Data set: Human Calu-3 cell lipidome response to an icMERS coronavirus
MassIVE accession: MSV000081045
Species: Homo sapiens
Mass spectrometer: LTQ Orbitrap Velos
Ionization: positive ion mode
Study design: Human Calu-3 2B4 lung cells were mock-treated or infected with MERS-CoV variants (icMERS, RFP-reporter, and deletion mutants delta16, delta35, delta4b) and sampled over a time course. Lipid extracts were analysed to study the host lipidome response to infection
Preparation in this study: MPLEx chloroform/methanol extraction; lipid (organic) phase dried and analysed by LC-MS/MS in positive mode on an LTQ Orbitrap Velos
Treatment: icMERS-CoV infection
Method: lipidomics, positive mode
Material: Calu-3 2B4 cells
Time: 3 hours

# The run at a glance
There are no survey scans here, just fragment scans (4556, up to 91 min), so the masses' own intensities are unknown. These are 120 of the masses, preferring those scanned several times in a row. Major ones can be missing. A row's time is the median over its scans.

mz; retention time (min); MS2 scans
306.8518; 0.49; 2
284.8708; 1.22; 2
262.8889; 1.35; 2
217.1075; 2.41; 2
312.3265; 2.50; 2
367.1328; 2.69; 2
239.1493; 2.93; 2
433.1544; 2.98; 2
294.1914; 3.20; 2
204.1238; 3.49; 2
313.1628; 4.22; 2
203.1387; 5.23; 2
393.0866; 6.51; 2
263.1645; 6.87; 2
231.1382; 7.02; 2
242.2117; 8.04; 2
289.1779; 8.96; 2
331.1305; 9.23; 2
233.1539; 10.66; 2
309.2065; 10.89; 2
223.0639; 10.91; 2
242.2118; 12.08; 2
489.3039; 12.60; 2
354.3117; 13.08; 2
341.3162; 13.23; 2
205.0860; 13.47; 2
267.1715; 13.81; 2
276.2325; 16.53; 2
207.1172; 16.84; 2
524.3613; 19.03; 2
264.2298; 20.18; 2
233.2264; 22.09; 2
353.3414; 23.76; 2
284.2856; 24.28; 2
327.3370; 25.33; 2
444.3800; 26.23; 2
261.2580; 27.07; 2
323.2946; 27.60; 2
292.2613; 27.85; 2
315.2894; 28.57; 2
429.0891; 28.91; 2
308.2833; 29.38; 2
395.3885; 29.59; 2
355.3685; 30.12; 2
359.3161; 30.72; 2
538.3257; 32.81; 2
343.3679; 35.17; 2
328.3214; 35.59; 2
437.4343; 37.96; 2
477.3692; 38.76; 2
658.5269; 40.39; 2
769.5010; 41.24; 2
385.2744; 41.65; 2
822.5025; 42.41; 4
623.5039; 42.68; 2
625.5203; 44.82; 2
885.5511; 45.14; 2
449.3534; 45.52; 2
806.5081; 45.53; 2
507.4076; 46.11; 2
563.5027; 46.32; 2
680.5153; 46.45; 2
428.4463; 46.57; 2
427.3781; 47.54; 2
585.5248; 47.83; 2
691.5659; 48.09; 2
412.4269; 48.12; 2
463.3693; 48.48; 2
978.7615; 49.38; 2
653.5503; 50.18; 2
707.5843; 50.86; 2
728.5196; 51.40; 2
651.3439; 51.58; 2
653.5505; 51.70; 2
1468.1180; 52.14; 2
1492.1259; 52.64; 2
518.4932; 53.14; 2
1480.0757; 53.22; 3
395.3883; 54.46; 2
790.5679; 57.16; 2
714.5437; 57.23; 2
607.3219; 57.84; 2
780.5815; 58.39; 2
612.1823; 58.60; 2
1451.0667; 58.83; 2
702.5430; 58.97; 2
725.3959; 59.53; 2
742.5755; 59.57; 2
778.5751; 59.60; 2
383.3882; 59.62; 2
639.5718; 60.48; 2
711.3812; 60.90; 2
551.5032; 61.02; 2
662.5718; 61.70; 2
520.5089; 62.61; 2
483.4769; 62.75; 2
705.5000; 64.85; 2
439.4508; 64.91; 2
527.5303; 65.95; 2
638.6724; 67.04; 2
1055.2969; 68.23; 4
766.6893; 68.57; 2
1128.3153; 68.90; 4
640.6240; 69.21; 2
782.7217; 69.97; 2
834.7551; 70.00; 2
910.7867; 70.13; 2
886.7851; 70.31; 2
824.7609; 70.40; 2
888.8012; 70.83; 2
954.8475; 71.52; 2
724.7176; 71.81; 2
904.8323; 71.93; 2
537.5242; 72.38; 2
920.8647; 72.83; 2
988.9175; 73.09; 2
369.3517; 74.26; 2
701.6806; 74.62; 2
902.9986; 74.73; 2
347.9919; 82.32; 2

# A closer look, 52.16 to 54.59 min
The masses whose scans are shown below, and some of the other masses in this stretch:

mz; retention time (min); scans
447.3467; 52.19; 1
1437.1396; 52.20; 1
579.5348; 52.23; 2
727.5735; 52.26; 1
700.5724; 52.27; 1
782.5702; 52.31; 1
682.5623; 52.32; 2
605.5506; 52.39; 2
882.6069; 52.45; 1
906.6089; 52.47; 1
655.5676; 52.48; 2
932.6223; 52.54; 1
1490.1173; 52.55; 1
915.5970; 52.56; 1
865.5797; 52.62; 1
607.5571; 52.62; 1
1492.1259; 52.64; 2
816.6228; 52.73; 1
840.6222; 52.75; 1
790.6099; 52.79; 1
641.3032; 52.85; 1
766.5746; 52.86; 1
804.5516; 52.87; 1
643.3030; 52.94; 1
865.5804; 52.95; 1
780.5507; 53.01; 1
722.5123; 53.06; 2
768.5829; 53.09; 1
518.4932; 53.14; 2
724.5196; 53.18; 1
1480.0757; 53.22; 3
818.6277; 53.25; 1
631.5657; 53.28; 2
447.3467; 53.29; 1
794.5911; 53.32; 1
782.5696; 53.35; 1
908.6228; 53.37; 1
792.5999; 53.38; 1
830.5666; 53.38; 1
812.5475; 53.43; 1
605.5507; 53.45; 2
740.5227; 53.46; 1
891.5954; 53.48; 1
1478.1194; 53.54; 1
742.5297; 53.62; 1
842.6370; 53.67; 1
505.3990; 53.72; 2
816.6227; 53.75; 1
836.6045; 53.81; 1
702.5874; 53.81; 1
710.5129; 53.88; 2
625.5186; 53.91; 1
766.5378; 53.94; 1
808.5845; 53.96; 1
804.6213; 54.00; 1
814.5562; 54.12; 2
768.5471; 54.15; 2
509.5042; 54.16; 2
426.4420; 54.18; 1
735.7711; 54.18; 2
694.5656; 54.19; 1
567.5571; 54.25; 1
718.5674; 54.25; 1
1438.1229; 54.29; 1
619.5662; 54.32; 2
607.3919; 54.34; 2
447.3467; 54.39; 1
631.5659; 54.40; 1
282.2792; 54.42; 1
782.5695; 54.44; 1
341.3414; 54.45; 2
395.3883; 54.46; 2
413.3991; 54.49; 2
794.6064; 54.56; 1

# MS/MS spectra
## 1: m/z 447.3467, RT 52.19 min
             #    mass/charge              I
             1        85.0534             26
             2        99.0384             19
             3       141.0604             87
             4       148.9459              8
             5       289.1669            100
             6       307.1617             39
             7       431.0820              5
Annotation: Best ion formula, uncertain: C28H47O4+. Another ion of the same compound would help confirm this. Some main peaks are unassigned, so the spectrum may be mixed.

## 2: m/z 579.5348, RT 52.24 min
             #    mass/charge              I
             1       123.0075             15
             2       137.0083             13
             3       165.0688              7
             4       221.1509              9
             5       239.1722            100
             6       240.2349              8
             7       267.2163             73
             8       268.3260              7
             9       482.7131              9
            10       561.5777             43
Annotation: Ion formula C37H71O4+; adduct and structure open. A better scan would help confirm this.

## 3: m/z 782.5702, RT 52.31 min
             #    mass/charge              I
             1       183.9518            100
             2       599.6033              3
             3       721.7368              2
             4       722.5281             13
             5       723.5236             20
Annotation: Best ion formula, uncertain: C44H81NO8P+. Some main peaks are unassigned, so the spectrum may be mixed.

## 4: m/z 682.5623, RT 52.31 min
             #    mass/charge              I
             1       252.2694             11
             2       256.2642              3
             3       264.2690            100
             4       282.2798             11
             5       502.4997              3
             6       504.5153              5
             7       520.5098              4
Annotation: Probably HexCer 34:1;O2, C40H77NO8, as [M+H-H2O]+. Confidence 0.81.
Peaks:
  252.2694 C17H34N+
  264.2690 C18H34N+
  282.2798 C18H36NO+
  504.5153 C34H66NO+

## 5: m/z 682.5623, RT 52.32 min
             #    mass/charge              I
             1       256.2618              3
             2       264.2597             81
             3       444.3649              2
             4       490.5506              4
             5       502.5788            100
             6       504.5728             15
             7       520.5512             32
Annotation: Reads as inorganic or metal-containing ion. Confidence 0.80.

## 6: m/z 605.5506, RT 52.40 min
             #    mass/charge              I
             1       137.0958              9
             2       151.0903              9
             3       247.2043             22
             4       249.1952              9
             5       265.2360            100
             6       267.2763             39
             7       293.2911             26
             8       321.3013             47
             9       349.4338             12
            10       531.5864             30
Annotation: Ion formula C39H73O4+; adduct and structure open. A better scan would help confirm this.

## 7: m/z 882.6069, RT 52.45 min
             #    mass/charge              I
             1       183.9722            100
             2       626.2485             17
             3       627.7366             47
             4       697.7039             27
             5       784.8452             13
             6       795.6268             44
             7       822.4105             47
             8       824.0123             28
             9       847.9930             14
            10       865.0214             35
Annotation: Best ion formula, uncertain: C45H89NO13P+. Another ion of the same compound would help confirm this. Some main peaks are unassigned, so the spectrum may be mixed.

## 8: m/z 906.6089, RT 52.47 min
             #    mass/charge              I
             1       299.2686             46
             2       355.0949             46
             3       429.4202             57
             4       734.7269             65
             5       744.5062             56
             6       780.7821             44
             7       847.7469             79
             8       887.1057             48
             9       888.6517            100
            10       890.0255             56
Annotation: Best ion formula, uncertain: C47H89NO13P+. A better scan would help confirm this. Some main peaks are unassigned, so the spectrum may be mixed.

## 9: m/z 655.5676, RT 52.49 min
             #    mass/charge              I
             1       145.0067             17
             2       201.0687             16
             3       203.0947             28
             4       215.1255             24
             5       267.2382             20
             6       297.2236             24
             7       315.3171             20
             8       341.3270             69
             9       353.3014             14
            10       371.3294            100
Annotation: Ion formula C43H75O4+; adduct and structure open. A better scan would help confirm this.

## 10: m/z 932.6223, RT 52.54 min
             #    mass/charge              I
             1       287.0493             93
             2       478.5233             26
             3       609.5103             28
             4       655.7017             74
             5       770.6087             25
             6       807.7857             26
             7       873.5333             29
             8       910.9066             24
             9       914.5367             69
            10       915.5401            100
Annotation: Best ion formula, uncertain: C49H91NO13P+.

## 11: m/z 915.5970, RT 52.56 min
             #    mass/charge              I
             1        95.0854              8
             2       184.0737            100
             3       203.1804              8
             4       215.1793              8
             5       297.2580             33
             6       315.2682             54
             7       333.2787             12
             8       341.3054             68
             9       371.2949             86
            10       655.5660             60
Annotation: Low-mass fragments fit 95.0854 C7H11+.

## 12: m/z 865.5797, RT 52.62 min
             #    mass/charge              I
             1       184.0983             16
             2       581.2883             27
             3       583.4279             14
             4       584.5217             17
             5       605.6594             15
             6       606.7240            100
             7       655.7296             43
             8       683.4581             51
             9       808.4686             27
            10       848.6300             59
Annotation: Best ion formula, uncertain: C45H86O13P+. Another ion of the same compound would help confirm this. Some main peaks are unassigned, so the spectrum may be mixed.

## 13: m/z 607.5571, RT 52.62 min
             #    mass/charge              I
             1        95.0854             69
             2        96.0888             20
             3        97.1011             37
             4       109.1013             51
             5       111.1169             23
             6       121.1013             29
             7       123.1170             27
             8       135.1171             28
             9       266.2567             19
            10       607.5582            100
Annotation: Best ion formula, uncertain: C39H73O4+. What was isolated is the M+2 isotope of that ion. Confidence 0.72.

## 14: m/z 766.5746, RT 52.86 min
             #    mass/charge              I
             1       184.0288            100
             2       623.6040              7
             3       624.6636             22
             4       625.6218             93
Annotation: Best ion formula, uncertain: C44H81NO7P+. A better scan would help confirm this.

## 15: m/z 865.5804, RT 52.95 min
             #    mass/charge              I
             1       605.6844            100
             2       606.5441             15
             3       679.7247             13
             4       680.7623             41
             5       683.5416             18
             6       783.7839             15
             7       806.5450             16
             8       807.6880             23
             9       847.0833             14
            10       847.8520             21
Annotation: Best ion formula, uncertain: C45H86O13P+. Another ion of the same compound would help confirm this. Some main peaks are unassigned, so the spectrum may be mixed.

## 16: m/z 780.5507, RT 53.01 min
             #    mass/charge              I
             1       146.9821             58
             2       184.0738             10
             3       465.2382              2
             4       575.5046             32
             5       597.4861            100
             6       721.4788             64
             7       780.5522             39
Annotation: Likely formula C42H80NO8P ([M+Na]+, ion C42H80NNaO8P+). Confidence 0.83.
Peaks:
  146.9821 C2H5NaO4P+
  575.5046 C37H67O4+
  721.4788 C39H71NaO8P+
  780.5522 C42H80NNaO8P+ precursor

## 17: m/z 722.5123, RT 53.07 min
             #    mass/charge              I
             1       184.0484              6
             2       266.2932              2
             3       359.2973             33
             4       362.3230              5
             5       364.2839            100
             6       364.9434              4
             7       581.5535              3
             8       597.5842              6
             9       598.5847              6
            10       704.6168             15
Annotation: Ion formula C41H73NO7P+; adduct and structure open. Confidence 0.98. Class: Glycerophospholipids. A better scan would help confirm this.
Peaks:
  364.2839 C22H38NO3+

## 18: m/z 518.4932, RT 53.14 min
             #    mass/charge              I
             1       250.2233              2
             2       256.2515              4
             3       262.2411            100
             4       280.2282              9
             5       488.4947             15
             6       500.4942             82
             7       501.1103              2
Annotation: Ion formula C34H64NO2+; adduct and structure open. A better scan would help confirm this. Some main peaks are unassigned, so the spectrum may be mixed.

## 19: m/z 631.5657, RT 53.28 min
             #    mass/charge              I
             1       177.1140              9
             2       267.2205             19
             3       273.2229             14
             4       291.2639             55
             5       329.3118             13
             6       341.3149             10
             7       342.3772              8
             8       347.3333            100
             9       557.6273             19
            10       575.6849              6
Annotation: Best ion formula, uncertain: C41H75O4+.

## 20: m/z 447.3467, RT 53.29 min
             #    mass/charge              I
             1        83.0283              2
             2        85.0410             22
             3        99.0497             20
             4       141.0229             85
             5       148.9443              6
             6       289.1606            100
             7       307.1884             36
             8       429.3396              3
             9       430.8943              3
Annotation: Best ion formula, uncertain: C28H47O4+. Some main peaks are unassigned, so the spectrum may be mixed.

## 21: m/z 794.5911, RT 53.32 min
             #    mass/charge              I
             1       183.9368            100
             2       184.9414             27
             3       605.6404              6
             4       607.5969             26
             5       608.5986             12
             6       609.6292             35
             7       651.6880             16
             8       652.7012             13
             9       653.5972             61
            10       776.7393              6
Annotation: Best ion formula, uncertain: C42H85NO10P+. A better scan would help confirm this. Some main peaks are unassigned, so the spectrum may be mixed.

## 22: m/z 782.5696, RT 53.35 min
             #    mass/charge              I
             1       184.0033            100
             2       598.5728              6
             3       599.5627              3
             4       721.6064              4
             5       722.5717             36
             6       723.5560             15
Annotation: Probably PC 36:4, C44H80NO8P, as [M+H]+. Confidence 0.84.
Peaks:
  723.5560 C42H78NO6P+•

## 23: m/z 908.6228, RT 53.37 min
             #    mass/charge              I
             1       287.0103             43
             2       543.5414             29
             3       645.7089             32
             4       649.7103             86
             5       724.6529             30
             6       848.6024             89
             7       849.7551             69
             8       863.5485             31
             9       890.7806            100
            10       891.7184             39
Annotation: Best ion formula, uncertain: C47H91NO13P+. A better scan would help confirm this.

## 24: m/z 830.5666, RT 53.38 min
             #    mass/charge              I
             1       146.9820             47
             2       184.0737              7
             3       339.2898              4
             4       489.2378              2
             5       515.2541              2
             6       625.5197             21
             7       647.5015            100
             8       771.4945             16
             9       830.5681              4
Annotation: Likely formula C46H82NO8P ([M+Na]+, ion C46H82NNaO8P+). Confidence 0.78. Class: Glycerophospholipids.
Peaks:
  146.9820 C2H5NaO4P+
  771.4945 C43H73NaO8P+
  830.5681 C46H82NNaO8P+ precursor

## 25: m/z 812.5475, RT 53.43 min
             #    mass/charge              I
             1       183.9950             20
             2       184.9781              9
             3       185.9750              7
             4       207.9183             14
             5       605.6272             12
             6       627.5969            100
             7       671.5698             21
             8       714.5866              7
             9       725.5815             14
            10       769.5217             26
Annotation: Likely formula C44H78NO10P ([M+H]+, ion C44H79NO10P+). Confidence 0.88. Class: Glycerophospholipids. A better scan would help confirm this.
Peaks:
  627.5969 C42H77NO2+•

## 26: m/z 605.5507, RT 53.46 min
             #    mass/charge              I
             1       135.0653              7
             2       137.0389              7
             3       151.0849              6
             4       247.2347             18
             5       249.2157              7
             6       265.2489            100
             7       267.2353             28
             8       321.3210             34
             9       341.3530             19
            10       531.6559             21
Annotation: Best ion formula, uncertain: C39H73O4+.

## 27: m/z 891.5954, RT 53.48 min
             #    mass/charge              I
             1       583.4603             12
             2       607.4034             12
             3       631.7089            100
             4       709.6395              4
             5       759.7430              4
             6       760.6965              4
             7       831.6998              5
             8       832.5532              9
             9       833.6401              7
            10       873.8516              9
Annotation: Best ion formula, uncertain: C47H88O13P+. A better scan would help confirm this. Some main peaks are unassigned, so the spectrum may be mixed.

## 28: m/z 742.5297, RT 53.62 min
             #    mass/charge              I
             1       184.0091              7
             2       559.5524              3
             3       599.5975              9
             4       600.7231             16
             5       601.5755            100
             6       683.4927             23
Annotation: Best ion formula, uncertain: C41H75NO8P+. What was isolated is the M+2 isotope of that ion.

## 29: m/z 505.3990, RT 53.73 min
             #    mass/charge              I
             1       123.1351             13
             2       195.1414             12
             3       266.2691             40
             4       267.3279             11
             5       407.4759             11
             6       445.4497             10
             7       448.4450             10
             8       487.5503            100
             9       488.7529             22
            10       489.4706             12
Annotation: Best ion formula, uncertain: C30H53N2O4+. A better scan would help confirm this.

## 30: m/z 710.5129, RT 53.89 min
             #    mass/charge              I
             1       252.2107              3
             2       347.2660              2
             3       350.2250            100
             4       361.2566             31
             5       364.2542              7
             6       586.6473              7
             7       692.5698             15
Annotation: Ion formula C40H73NO7P+; adduct and structure open. A better scan would help confirm this. Confidence 0.98.

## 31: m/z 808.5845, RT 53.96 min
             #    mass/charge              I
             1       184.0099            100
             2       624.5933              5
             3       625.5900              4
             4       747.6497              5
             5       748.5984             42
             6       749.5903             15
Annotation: Best ion formula, uncertain: C46H83NO8P+. A better scan would help confirm this.

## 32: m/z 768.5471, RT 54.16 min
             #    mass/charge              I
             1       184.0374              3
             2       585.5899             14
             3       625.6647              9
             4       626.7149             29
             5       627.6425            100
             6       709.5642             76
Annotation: Best ion formula, uncertain: C43H77NO8P+. What was isolated is the M+2 isotope of that ion.

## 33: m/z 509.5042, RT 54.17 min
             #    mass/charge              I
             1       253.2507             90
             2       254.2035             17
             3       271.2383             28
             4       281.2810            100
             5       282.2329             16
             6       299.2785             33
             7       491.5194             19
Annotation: Ion formula C32H65N2O2+; adduct and structure open. A better scan would help confirm this. Some main peaks are unassigned, so the spectrum may be mixed.

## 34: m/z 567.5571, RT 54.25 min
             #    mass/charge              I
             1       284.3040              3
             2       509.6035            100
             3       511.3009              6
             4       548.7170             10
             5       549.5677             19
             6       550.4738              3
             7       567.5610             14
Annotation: Reads as inorganic or metal-containing ion. A better scan would help confirm this. Confidence 0.78.

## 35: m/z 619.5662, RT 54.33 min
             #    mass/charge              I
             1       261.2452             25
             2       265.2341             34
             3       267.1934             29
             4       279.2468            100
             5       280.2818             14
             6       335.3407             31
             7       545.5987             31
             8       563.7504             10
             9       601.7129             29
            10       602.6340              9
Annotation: Ion formula C40H75O4+; adduct and structure open. A better scan would help confirm this.

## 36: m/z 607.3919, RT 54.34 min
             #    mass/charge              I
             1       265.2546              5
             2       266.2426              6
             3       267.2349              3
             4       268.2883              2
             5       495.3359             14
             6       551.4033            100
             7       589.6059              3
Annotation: Likely formula C38H55O4P ([M+H]+, ion C38H56O4P+). A better scan would help confirm this. Confidence 0.75.
Structure candidates for C38H55O4P [M+H]+, most likely first:
  0.11 CC(C)(C)c1ccc(OP(=O)(Oc2ccc(C(C)(C)C)cc2C(C)(C)C)Oc2ccc(C(C)(C)C)cc2C(C)(C)C)cc1 (in silico)
  0.05 (2-tert-butylphenyl) bis(2,4-ditert-butylphenyl) phosphate, CC(C)(C)c1ccc(OP(=O)(Oc2ccccc2C(C)(C)C)Oc2ccc(C(C)(C)C)cc2C(C)(C)C)c(C(C)(C)C)c1
  0.84 something else

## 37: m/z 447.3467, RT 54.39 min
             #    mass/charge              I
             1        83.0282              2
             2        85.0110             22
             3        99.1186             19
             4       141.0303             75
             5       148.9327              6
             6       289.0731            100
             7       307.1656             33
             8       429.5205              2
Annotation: Best ion formula, uncertain: C28H47O4+. A better scan would help confirm this. Some main peaks are unassigned, so the spectrum may be mixed.

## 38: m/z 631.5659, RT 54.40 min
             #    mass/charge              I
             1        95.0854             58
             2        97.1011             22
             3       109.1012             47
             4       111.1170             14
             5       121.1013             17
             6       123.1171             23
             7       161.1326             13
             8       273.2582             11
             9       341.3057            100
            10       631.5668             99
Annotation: Likely formula C41H76O5 ([M+H-H2O]+, ion C41H75O4+). Confidence 0.91.
Peaks:
  95.0854 C7H11+
  97.1011 C7H13+
  109.1012 C8H13+
  111.1170 C8H15+
  121.1013 C9H13+
  123.1171 C9H15+
  161.1326 C12H17+
  273.2582 C20H33+
  341.3057 C21H41O3+
  631.5668 C41H75O4+ precursor

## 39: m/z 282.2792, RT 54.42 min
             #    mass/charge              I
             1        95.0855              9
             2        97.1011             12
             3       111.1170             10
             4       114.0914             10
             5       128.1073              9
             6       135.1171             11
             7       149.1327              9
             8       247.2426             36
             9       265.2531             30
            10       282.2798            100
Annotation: A weak lead: FA 18:1 amide, C18H35NO, [M+H]+. Confidence 0.61.
Peaks:
  95.0855 C7H11+
  97.1011 C7H13+
  111.1170 C8H15+
  114.0914 C6H12NO+
  128.1073 C7H14NO+
  135.1171 C10H15+
  149.1327 C11H17+
  247.2426 C18H31+
  265.2531 C18H33O+
  282.2798 C18H36NO+ precursor

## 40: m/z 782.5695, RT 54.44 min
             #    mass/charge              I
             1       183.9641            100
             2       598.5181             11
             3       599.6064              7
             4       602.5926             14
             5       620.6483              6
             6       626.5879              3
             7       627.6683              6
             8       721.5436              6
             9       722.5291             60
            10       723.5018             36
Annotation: Probably PC 36:4, C44H80NO8P, as [M+H]+. A better scan would help confirm this. Confidence 0.78.
Peaks:
  183.9641 C2H3NO7P+

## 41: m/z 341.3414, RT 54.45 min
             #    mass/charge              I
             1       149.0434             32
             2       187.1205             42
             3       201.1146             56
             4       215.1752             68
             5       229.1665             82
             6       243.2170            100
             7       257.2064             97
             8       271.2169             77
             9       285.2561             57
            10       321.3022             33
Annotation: Best ion formula, uncertain: C22H45O2+. Some main peaks are unassigned, so the spectrum may be mixed.

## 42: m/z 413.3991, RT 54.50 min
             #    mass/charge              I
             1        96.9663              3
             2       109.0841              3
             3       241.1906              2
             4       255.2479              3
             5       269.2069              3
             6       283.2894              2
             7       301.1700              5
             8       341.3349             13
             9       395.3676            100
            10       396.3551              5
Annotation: Best ion formula, uncertain: C26H53O3+. Another ion of the same compound would help confirm this. Some main peaks are unassigned, so the spectrum may be mixed.

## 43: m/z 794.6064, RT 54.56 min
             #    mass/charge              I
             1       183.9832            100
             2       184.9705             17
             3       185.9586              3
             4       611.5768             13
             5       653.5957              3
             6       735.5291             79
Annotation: Best ion formula, uncertain: C46H85NO7P+. A better scan would help confirm this.

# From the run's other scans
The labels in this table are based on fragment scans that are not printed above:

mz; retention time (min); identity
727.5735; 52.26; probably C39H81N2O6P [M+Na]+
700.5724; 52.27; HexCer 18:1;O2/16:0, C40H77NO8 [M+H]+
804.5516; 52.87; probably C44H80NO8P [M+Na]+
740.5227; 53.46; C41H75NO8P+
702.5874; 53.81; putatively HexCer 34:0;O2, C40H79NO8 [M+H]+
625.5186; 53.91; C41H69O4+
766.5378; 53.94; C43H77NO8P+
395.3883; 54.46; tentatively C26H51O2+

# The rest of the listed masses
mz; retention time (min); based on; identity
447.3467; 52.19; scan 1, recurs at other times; tentatively C28H47O4+ (the spectrum may be mixed) (perhaps background, or a peak's tail)
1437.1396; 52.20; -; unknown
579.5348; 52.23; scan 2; probably C37H71O4+
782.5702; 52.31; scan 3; tentatively C44H81NO8P+ (the spectrum may be mixed)
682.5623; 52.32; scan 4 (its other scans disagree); likely HexCer 34:1;O2, C40H77NO8 [M+H-H2O]+
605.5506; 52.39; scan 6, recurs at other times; probably C39H73O4+ (perhaps background, or a peak's tail)
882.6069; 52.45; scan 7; tentatively C45H89NO13P+ (the spectrum may be mixed)
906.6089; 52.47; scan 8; tentatively C47H89NO13P+ (the spectrum may be mixed)
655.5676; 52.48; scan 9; probably C43H75O4+
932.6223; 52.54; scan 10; tentatively C49H91NO13P+
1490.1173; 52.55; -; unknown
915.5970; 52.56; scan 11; unknown
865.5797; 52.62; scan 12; tentatively C45H86O13P+ (the spectrum may be mixed)
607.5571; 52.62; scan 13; perhaps an isotope peak of C39H73O4+
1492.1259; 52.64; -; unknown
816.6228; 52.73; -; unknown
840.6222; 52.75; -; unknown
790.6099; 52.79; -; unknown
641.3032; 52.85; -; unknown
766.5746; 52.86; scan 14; tentatively C44H81NO7P+
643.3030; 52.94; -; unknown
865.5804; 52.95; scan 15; tentatively C45H86O13P+ (the spectrum may be mixed)
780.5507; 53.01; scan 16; probably C42H80NO8P [M+Na]+
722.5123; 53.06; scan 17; probably C41H73NO7P+
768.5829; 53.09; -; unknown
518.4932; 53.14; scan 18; probably C34H64NO2+ (the spectrum may be mixed)
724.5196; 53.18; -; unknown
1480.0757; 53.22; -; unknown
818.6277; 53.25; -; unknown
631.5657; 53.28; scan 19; tentatively C41H75O4+
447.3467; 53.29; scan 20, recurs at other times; tentatively C28H47O4+ (the spectrum may be mixed) (perhaps background, or a peak's tail)
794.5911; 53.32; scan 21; tentatively C42H85NO10P+ (the spectrum may be mixed)
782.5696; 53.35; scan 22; likely PC 36:4, C44H80NO8P [M+H]+
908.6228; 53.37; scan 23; tentatively C47H91NO13P+
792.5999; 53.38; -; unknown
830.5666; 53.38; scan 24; probably C46H82NO8P [M+Na]+
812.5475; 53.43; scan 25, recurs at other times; probably C44H78NO10P [M+H]+ (perhaps background, or a peak's tail)
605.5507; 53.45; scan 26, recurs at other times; tentatively C39H73O4+ (perhaps background, or a peak's tail)
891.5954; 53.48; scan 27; tentatively C47H88O13P+ (the spectrum may be mixed)
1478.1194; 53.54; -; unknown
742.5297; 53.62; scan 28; perhaps an isotope peak of C41H75NO8P+
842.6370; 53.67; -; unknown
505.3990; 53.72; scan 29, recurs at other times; tentatively C30H53N2O4+ (perhaps background, or a peak's tail)
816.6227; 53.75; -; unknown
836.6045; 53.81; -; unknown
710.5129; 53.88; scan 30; probably C40H73NO7P+
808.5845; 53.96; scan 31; tentatively C46H83NO8P+
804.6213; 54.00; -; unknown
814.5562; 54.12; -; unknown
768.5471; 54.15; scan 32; perhaps an isotope peak of C43H77NO8P+
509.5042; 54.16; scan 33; probably C32H65N2O2+ (the spectrum may be mixed)
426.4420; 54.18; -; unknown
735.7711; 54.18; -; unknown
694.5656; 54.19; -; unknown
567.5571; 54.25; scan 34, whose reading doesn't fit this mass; unknown
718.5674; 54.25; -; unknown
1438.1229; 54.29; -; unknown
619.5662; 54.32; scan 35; probably C40H75O4+
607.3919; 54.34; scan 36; probably C38H55O4P [M+H]+
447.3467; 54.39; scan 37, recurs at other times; tentatively C28H47O4+ (the spectrum may be mixed) (perhaps background, or a peak's tail)
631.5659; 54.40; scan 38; probably C41H76O5 [M+H-H2O]+
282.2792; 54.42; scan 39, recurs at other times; tentatively FA 18:1 amide, C18H35NO [M+H]+, usually a lab contaminant (perhaps background, or a peak's tail)
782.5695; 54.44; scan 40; likely PC 36:4, C44H80NO8P [M+H]+
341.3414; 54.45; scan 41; tentatively C22H45O2+ (the spectrum may be mixed)
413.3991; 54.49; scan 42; tentatively C26H53O3+ (the spectrum may be mixed)
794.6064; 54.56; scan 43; tentatively C46H85NO7P+